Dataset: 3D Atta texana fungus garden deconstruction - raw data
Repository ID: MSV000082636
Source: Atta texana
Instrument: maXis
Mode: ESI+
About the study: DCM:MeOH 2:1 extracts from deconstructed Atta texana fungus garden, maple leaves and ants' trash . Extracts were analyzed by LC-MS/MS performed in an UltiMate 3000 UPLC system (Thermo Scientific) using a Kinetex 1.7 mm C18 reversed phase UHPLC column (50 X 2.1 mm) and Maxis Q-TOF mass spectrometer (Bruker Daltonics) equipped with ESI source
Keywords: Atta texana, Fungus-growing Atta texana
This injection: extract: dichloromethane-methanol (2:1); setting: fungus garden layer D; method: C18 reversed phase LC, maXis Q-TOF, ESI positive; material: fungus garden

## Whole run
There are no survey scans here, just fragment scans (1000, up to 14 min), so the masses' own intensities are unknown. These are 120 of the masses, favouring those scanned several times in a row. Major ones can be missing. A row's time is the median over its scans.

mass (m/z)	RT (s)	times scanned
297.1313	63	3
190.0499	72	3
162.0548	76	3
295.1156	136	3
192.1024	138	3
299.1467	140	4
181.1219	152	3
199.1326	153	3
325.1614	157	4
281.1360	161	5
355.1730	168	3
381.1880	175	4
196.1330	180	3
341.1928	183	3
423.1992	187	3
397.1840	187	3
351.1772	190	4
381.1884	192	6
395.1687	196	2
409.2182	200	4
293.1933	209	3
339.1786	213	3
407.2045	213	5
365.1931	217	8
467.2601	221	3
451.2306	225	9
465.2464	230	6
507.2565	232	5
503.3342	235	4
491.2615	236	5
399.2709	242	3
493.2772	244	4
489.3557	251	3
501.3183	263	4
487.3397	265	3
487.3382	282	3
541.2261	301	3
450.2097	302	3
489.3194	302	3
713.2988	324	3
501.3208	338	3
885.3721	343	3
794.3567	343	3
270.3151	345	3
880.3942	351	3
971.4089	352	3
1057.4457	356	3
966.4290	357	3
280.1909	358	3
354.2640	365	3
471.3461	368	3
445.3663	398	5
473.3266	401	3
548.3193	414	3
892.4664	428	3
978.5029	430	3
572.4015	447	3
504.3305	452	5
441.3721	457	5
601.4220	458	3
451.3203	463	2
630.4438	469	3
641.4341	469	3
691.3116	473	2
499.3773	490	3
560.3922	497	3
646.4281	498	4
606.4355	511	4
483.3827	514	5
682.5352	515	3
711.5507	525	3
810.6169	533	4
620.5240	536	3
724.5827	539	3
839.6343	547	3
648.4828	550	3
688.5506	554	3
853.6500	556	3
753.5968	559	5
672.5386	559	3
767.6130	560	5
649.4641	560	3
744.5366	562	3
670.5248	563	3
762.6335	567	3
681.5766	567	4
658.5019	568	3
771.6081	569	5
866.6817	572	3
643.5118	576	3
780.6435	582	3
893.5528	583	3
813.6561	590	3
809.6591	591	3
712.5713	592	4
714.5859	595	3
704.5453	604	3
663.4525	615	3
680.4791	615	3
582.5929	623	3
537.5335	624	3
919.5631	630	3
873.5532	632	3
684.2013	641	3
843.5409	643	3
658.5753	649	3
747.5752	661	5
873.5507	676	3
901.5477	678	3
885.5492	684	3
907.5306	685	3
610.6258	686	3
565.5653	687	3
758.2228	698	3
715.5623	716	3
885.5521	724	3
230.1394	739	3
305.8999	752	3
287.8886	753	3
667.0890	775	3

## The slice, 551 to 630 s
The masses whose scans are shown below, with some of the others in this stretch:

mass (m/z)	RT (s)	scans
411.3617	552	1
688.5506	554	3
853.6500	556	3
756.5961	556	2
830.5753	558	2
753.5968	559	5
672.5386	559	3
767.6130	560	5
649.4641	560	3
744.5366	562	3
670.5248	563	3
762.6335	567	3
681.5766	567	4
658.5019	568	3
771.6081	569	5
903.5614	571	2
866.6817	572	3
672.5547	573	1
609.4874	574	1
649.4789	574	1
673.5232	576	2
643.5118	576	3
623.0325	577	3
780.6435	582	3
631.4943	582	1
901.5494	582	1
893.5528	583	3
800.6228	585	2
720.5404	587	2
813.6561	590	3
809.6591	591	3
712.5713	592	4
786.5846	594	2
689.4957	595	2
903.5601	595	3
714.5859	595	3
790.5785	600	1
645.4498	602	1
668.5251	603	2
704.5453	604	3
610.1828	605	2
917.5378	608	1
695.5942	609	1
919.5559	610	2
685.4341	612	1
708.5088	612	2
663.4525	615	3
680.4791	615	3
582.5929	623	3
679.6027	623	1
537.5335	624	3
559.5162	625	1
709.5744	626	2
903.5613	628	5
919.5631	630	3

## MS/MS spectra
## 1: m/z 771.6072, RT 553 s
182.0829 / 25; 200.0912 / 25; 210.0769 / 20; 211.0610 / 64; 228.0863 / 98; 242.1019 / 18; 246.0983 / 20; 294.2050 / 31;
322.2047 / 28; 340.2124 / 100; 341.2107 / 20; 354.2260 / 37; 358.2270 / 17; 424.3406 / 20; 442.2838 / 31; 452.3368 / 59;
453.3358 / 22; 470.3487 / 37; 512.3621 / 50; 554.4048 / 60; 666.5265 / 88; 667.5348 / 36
Likely formula C43H79NO9 ([M+NH4]+, ion C43H83N2O9+).
Peaks: 182.0829 C12H10N2+•; 200.0912 C9H14NO4+; 210.0769 C10H12NO4+; 211.0610 C10H11O5+; 228.0863 C10H14NO5+; 242.1019 C11H16NO5+; 246.0983 C10H16NO6+; 294.2050 C17H28NO3+; 322.2047 C21H26N2O+•; 340.2124 C18H30NO5+; 341.2107 C22H29O3+; 354.2260 C19H32NO5+; 358.2270 C26H30O+•; 424.3406 C25H46NO4+; 452.3368 C26H46NO5+; 470.3487 C26H48NO6+; 554.4048 C31H56NO7+; 666.5265 C39H72NO7+; 667.5348 C39H73NO7+•

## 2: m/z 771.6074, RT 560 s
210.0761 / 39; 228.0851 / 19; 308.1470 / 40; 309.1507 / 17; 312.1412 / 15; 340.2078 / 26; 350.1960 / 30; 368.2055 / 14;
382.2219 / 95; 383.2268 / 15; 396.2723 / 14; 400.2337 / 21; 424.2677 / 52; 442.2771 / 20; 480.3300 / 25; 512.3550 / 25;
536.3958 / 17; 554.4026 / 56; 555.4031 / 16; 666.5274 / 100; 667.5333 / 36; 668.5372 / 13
Tentative composition C43H83N2O9+. This scan alone may not settle the call.
Peaks: 210.0761 C10H12NO4+; 350.1960 C19H28NO5+; 368.2055 C19H30NO6+; 382.2219 C20H32NO6+; 396.2723 C22H38NO5+; 400.2337 C20H34NO7+; 424.2677 C23H38NO6+; 512.3550 C28H50NO7+; 554.4026 C31H56NO7+; 666.5274 C39H72NO7+

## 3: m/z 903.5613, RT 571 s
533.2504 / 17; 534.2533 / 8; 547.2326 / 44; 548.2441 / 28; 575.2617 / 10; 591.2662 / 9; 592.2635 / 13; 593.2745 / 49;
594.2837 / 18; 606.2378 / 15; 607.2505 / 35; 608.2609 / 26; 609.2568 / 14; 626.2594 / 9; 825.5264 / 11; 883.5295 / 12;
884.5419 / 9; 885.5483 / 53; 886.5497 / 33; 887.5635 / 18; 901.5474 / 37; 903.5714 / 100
Likely formula C55H74N4O7 ([M+H]+, ion C55H75N4O7+). Likely class: Tetrapyrroles and derivatives.
Peaks: 533.2504 C32H37O7+; 547.2326 C33H31N4O4+; 548.2441 C35H34NO5+; 575.2617 C32H37N3O7+•; 593.2745 C35H37N4O5+; 594.2837 C37H40NO6+; 606.2378 C36H34N2O7+•; 608.2609 C37H38NO7+; 609.2568 C36H37N2O7+; 884.5419 C55H72N4O6+•; 885.5483 C55H73N4O6+; 903.5714 C55H75N4O7+ (precursor)

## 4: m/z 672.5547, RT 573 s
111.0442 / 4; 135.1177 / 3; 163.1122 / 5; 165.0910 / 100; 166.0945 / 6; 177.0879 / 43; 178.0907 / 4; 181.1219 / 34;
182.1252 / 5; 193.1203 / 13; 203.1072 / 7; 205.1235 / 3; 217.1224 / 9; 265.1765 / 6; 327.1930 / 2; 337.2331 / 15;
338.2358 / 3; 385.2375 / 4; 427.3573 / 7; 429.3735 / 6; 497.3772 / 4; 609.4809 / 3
Tentative composition C42H74NO5+. This scan alone may not settle the call.
Peaks: 163.1122 C11H15O+; 165.0910 C10H13O2+; 181.1219 C11H17O2+; 203.1072 C13H15O2+; 217.1224 C14H17O2+; 427.3573 C29H47O2+; 429.3735 C29H49O2+

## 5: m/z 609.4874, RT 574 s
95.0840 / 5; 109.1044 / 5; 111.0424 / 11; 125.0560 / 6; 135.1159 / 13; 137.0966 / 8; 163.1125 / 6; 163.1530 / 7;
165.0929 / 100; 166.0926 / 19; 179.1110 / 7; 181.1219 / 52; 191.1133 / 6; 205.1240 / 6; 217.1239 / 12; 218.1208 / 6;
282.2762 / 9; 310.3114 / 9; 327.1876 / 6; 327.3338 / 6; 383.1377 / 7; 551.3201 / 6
Tentative composition C40H65O4+. This scan alone may not settle the call. Much of the strong signal is not assigned to this ion.

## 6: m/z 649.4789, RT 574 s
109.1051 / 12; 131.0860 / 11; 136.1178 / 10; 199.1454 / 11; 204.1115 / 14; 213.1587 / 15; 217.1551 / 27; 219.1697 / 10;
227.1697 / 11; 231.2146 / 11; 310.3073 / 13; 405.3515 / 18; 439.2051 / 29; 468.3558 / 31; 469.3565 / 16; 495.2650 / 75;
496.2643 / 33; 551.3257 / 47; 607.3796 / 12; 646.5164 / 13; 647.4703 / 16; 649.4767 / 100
Low-mass fragments fit 131.0860 C10H11+.

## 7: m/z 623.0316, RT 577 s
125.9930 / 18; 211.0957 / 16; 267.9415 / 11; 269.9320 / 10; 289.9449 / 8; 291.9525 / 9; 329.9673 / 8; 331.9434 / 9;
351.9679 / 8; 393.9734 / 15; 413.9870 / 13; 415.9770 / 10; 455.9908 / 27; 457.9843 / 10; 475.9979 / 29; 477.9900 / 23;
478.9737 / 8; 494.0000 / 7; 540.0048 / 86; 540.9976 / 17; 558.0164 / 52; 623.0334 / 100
No confident match or formula.

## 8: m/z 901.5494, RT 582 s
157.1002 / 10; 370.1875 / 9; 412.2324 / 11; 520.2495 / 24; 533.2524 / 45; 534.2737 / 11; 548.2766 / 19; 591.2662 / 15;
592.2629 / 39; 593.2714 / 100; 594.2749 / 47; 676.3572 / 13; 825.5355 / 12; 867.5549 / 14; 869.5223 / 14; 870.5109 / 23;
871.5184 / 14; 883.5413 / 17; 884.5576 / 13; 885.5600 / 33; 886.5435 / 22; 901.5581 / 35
Tentative composition C55H73N4O7+. This scan alone may not settle the call.

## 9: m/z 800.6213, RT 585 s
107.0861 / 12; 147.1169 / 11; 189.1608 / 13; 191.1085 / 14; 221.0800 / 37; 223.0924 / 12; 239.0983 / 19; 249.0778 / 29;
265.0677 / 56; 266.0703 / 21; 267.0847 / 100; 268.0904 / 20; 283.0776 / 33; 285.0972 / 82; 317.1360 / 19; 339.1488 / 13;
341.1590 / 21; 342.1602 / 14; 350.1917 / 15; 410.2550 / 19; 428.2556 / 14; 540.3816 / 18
Low-mass fragments fit 147.1169 C11H15+, 107.0861 C8H11+.

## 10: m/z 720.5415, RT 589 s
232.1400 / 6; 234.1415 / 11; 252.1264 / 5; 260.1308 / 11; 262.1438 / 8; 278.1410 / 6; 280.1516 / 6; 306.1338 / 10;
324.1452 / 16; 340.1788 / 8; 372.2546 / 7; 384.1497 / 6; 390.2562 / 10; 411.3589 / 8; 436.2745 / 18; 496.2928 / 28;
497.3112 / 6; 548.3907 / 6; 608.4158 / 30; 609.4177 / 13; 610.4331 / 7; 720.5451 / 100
Unknown.

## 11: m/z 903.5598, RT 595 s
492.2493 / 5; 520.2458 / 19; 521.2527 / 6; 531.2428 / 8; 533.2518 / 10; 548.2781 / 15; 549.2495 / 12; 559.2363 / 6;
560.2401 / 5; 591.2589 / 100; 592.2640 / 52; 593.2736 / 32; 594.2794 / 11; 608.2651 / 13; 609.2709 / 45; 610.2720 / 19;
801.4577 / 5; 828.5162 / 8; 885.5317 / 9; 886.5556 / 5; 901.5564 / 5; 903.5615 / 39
Likely formula C55H74N4O7 ([M+H]+, ion C55H75N4O7+). Likely class: Tetrapyrroles and derivatives.
Peaks: 492.2493 C28H34N3O5+; 548.2781 C36H38NO4+; 549.2495 C33H33N4O4+; 559.2363 C34H31N4O4+; 591.2589 C35H35N4O5+; 593.2736 C35H37N4O5+; 608.2651 C37H38NO7+; 609.2709 C35H37N4O6+; 801.4577 C49H61N4O6+; 828.5162 C54H70NO6+

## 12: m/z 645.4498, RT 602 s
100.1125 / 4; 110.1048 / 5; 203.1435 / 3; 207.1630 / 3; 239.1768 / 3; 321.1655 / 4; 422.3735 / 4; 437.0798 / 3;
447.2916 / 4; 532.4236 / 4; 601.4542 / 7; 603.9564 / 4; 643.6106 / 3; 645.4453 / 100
Tentative composition C40H62NaO5+. This ion alone may not settle the call.

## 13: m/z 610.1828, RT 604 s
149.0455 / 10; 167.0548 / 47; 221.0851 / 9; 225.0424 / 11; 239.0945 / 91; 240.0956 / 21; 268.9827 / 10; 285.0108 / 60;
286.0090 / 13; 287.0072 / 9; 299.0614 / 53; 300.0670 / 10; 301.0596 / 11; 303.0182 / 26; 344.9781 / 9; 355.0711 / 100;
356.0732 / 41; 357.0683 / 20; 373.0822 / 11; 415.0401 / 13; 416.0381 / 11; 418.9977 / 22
Reads as siloxane background ion.

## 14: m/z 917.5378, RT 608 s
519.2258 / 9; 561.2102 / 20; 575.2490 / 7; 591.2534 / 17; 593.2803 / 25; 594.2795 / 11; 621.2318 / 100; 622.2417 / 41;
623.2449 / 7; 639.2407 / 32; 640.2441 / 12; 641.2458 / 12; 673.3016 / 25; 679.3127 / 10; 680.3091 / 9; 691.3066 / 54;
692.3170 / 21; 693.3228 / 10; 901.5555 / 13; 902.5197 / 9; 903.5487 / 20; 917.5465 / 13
Likely formula C55H72N4O8 ([M+H]+, ion C55H73N4O8+). This scan alone may not settle the call.
Peaks: 575.2490 C31H35N4O7+; 594.2795 C32H40N3O8+; 621.2318 C35H33N4O7+; 622.2417 C37H36NO8+; 673.3016 C40H41N4O6+; 679.3127 C39H43N4O7+; 692.3170 C40H44N4O7+•; 917.5465 C55H73N4O8+ (precursor)

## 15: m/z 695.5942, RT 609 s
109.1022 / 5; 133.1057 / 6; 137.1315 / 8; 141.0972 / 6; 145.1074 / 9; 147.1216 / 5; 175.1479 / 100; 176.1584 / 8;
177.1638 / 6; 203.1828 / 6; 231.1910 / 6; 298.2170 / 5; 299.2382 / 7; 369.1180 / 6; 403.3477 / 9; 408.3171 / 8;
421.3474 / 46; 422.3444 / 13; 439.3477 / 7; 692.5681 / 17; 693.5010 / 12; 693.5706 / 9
Tentative composition C46H79O4+.
Peaks: 137.1315 C10H17+; 175.1479 C13H19+; 177.1638 C13H21+; 299.2382 C21H31O+; 421.3474 C30H45O+

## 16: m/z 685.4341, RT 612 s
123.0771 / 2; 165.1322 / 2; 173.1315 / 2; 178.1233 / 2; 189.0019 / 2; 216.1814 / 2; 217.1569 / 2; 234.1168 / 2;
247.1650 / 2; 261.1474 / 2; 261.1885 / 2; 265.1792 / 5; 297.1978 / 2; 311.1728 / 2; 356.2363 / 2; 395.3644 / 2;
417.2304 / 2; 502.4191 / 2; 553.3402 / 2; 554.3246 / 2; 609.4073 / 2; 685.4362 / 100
The ion is C42H63NaO4P+. This ion alone may not settle the call.

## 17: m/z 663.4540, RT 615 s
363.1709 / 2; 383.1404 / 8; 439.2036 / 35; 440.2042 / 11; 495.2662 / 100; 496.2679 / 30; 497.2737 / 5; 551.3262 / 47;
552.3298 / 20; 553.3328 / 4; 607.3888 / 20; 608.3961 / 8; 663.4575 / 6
[M+H]+ of Tris(2,4-di-tert-butylphenyl)phosphate (C42H63O4P); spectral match. CC(C)(C)c1ccc(OP(=O)(Oc2ccc(C(C)(C)C)cc2C(C)(C)C)Oc2ccc(C(C)(C)C)cc2C(C)(C)C)c(C(C)(C)C)c1. (Organic phosphoric acids and derivatives).
Peaks: 383.1404 C22H24O4P+; 439.2036 C26H32O4P+; 495.2662 C30H40O4P+; 551.3262 C34H48O4P+; 607.3888 C38H56O4P+; 663.4575 C42H64O4P+ (precursor)

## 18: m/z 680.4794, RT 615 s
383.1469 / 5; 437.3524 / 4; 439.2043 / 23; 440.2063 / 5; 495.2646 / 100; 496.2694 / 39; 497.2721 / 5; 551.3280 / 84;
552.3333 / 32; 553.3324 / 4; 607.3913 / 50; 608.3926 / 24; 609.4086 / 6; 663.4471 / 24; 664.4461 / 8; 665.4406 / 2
Comes out with scan 17, and together they fit one molecule, C42H63O4P, as [M+H]+ there and [M+NH4]+ here. [M+NH4]+ of C42H63O4P, probably Tris(2,4-di-tert-butylphenyl)phosphate, CC(C)(C)c1ccc(OP(=O)(Oc2ccc(C(C)(C)C)cc2C(C)(C)C)Oc2ccc(C(C)(C)C)cc2C(C)(C)C)c(C(C)(C)C)c1. Likely class: Organic phosphoric acids and derivatives.
Ranked candidates for C42H63O4P [M+NH4]+: 0.79 Tris(2,4-di-tert-butylphenyl)phosphate, CC(C)(C)c1ccc(OP(=O)(Oc2ccc(C(C)(C)C)cc2C(C)(C)C)Oc2ccc(C(C)(C)C)cc2C(C)(C)C)c(C(C)(C)C)c1; 0.21 other
Peaks: 439.2043 C26H32O4P+; 495.2646 C30H40O4P+; 551.3280 C34H48O4P+; 607.3913 C38H56O4P+; 664.4461 C41H63NO4P+

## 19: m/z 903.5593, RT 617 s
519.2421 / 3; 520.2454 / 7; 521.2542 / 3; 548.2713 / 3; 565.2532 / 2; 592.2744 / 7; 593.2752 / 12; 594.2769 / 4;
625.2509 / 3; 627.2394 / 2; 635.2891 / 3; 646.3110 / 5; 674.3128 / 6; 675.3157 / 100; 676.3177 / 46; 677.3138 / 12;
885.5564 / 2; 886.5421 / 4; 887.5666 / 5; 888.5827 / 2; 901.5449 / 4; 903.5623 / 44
Likely formula C55H74N4O7 ([M+H]+, ion C55H75N4O7+). This scan alone may not settle the call.
Ranked candidates for C55H74N4O7 [M+H]+: 0.05 CCC1=C(C)C2=NC1=CC1=C(C)C3=C(O)C(O)(C(=O)OC)C(=C4NC(=CC5=NC(=C2)C(C(C)=O)=C5C)C(C)C4CCC(=O)OCC=C(C)CCCC(C)CCCC(C)CCCC(C)C)C3=N1; 0.05 C=Cc1c(C)c2cc3nc(c4c5nc(cc6[nH]c(cc1[nH]2)c(C)c6CC)C(C)=C5C(=O)OC4(O)C(=O)OC)C(CCC(=O)OCC=C(C)CCCC(C)CCCC(C)CCCC(C)C)C3C; 0.90 other
Peaks: 593.2752 C35H37N4O5+; 674.3128 C42H44NO7+; 675.3157 C40H43N4O6+; 903.5623 C55H75N4O7+ (precursor)

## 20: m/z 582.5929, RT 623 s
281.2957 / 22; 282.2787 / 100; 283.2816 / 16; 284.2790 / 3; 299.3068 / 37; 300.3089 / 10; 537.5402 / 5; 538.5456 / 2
[M+NH4]+ of C36H72N2O2; probably N-[2-(hexadecanoylamino)ethyl]octadecanamide, CCCCCCCCCCCCCCCCCC(=O)NCCNC(=O)CCCCCCCCCCCCCCC or a near isomer.
Peaks: 281.2957 C18H37N2+; 282.2787 C18H36NO+; 299.3068 C18H39N2O+

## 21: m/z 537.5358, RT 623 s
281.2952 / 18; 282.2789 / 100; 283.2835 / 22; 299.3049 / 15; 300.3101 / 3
Tentatively N-[2-(hexadecanoylamino)ethyl]hexadecanamide, CCCCCCCCCCCCCCCC(=O)NCCNC(=O)CCCCCCCCCCCCCCC or a related isomer (C34H68N2O2, [M+H]+). Likely class: Fatty Acyls.
Peaks: 281.2952 C18H37N2+; 282.2789 C18H36NO+; 299.3049 C18H39N2O+

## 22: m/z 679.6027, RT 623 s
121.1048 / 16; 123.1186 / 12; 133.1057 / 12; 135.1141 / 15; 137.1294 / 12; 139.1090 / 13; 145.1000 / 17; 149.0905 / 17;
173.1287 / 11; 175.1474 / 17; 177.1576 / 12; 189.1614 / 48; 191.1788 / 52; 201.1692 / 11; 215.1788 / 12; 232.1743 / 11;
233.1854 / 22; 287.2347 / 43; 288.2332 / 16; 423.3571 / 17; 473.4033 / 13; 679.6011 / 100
Tentative composition C46H79O3+. Much of the strong signal is not assigned to this ion.

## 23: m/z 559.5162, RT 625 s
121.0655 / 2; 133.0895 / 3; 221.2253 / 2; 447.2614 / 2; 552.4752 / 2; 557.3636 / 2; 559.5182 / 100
Appears at about the same time as scan 21, and the two masses fit one molecule, C34H68N2O2, as [M+H]+ there and [M+Na]+ here. The ion is then C34H68N2NaO2+.

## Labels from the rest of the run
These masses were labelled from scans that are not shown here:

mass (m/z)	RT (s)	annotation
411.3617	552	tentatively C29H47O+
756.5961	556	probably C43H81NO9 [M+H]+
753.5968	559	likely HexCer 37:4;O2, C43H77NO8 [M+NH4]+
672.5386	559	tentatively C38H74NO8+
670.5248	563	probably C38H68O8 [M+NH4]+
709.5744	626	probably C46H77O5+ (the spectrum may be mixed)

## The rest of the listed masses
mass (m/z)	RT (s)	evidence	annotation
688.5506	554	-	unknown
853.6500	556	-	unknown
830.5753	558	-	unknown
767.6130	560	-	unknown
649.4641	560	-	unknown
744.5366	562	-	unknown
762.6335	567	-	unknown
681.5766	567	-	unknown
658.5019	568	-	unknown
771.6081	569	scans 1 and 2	probably C43H79NO9 [M+NH4]+
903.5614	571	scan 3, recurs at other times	probably C55H74N4O7 [M+H]+ (perhaps background, or a peak's tail)
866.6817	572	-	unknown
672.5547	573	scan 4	tentatively C42H74NO5+
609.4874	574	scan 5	tentatively C40H65O4+ (the spectrum may be mixed)
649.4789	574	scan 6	unknown
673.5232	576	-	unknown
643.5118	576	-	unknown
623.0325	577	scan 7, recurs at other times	unknown (perhaps background, or a peak's tail)
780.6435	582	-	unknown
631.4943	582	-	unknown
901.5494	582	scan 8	tentatively C55H73N4O7+
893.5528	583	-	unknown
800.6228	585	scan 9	unknown
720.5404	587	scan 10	unknown
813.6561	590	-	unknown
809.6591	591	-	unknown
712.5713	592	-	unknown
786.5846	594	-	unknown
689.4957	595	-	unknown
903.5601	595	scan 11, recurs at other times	probably C55H74N4O7 [M+H]+ (perhaps background, or a peak's tail)
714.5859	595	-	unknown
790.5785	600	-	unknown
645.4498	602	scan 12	tentatively C40H62NaO5+
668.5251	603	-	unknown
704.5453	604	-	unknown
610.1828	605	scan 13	probably a siloxane background ion
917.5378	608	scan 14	probably C55H72N4O8 [M+H]+
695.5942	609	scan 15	tentatively C46H79O4+
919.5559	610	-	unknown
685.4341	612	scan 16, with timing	probably [M+Na]+ of the molecule that gives 663.4525 (putatively Tris(2,4-di-tert-butylphenyl)phosphate), usually a lab contaminant
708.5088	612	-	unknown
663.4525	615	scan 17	putatively Tris(2,4-di-tert-butylphenyl)phosphate, C42H63O4P [M+H]+, usually a lab contaminant
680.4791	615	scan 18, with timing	probably [M+NH4]+ of the molecule that gives 663.4525 (putatively Tris(2,4-di-tert-butylphenyl)phosphate), usually a lab contaminant
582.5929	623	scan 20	likely N-[2-(hexadecanoylamino)ethyl]octadecanamide or an isomer, C36H72N2O2 [M+NH4]+, usually a lab contaminant
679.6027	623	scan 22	tentatively C46H79O3+ (the spectrum may be mixed)
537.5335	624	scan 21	tentatively N-[2-(hexadecanoylamino)ethyl]hexadecanamide or an isomer, C34H68N2O2 [M+H]+, usually a lab contaminant
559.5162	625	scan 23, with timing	probably [M+Na]+ of the molecule that gives 537.5335 (tentatively N-[2-(hexadecanoylamino)ethyl]hexadecanamide or an isomer), usually a lab contaminant
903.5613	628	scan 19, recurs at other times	probably C55H74N4O7 [M+H]+ (perhaps background, or a peak's tail)
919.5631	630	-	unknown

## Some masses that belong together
- At 615 s, 3 masses probably come from one molecule, putatively Tris(2,4-di-tert-butylphenyl)phosphate (C42H63O4P), usually a lab contaminant: 663.4525 [M+H]+, 685.4341 [M+Na]+ and 680.4791 [M+NH4]+.
- At 624 s, 2 masses probably come from one molecule, tentatively N-[2-(hexadecanoylamino)ethyl]hexadecanamide or an isomer (C34H68N2O2), usually a lab contaminant: 537.5335 [M+H]+ and 559.5162 [M+Na]+.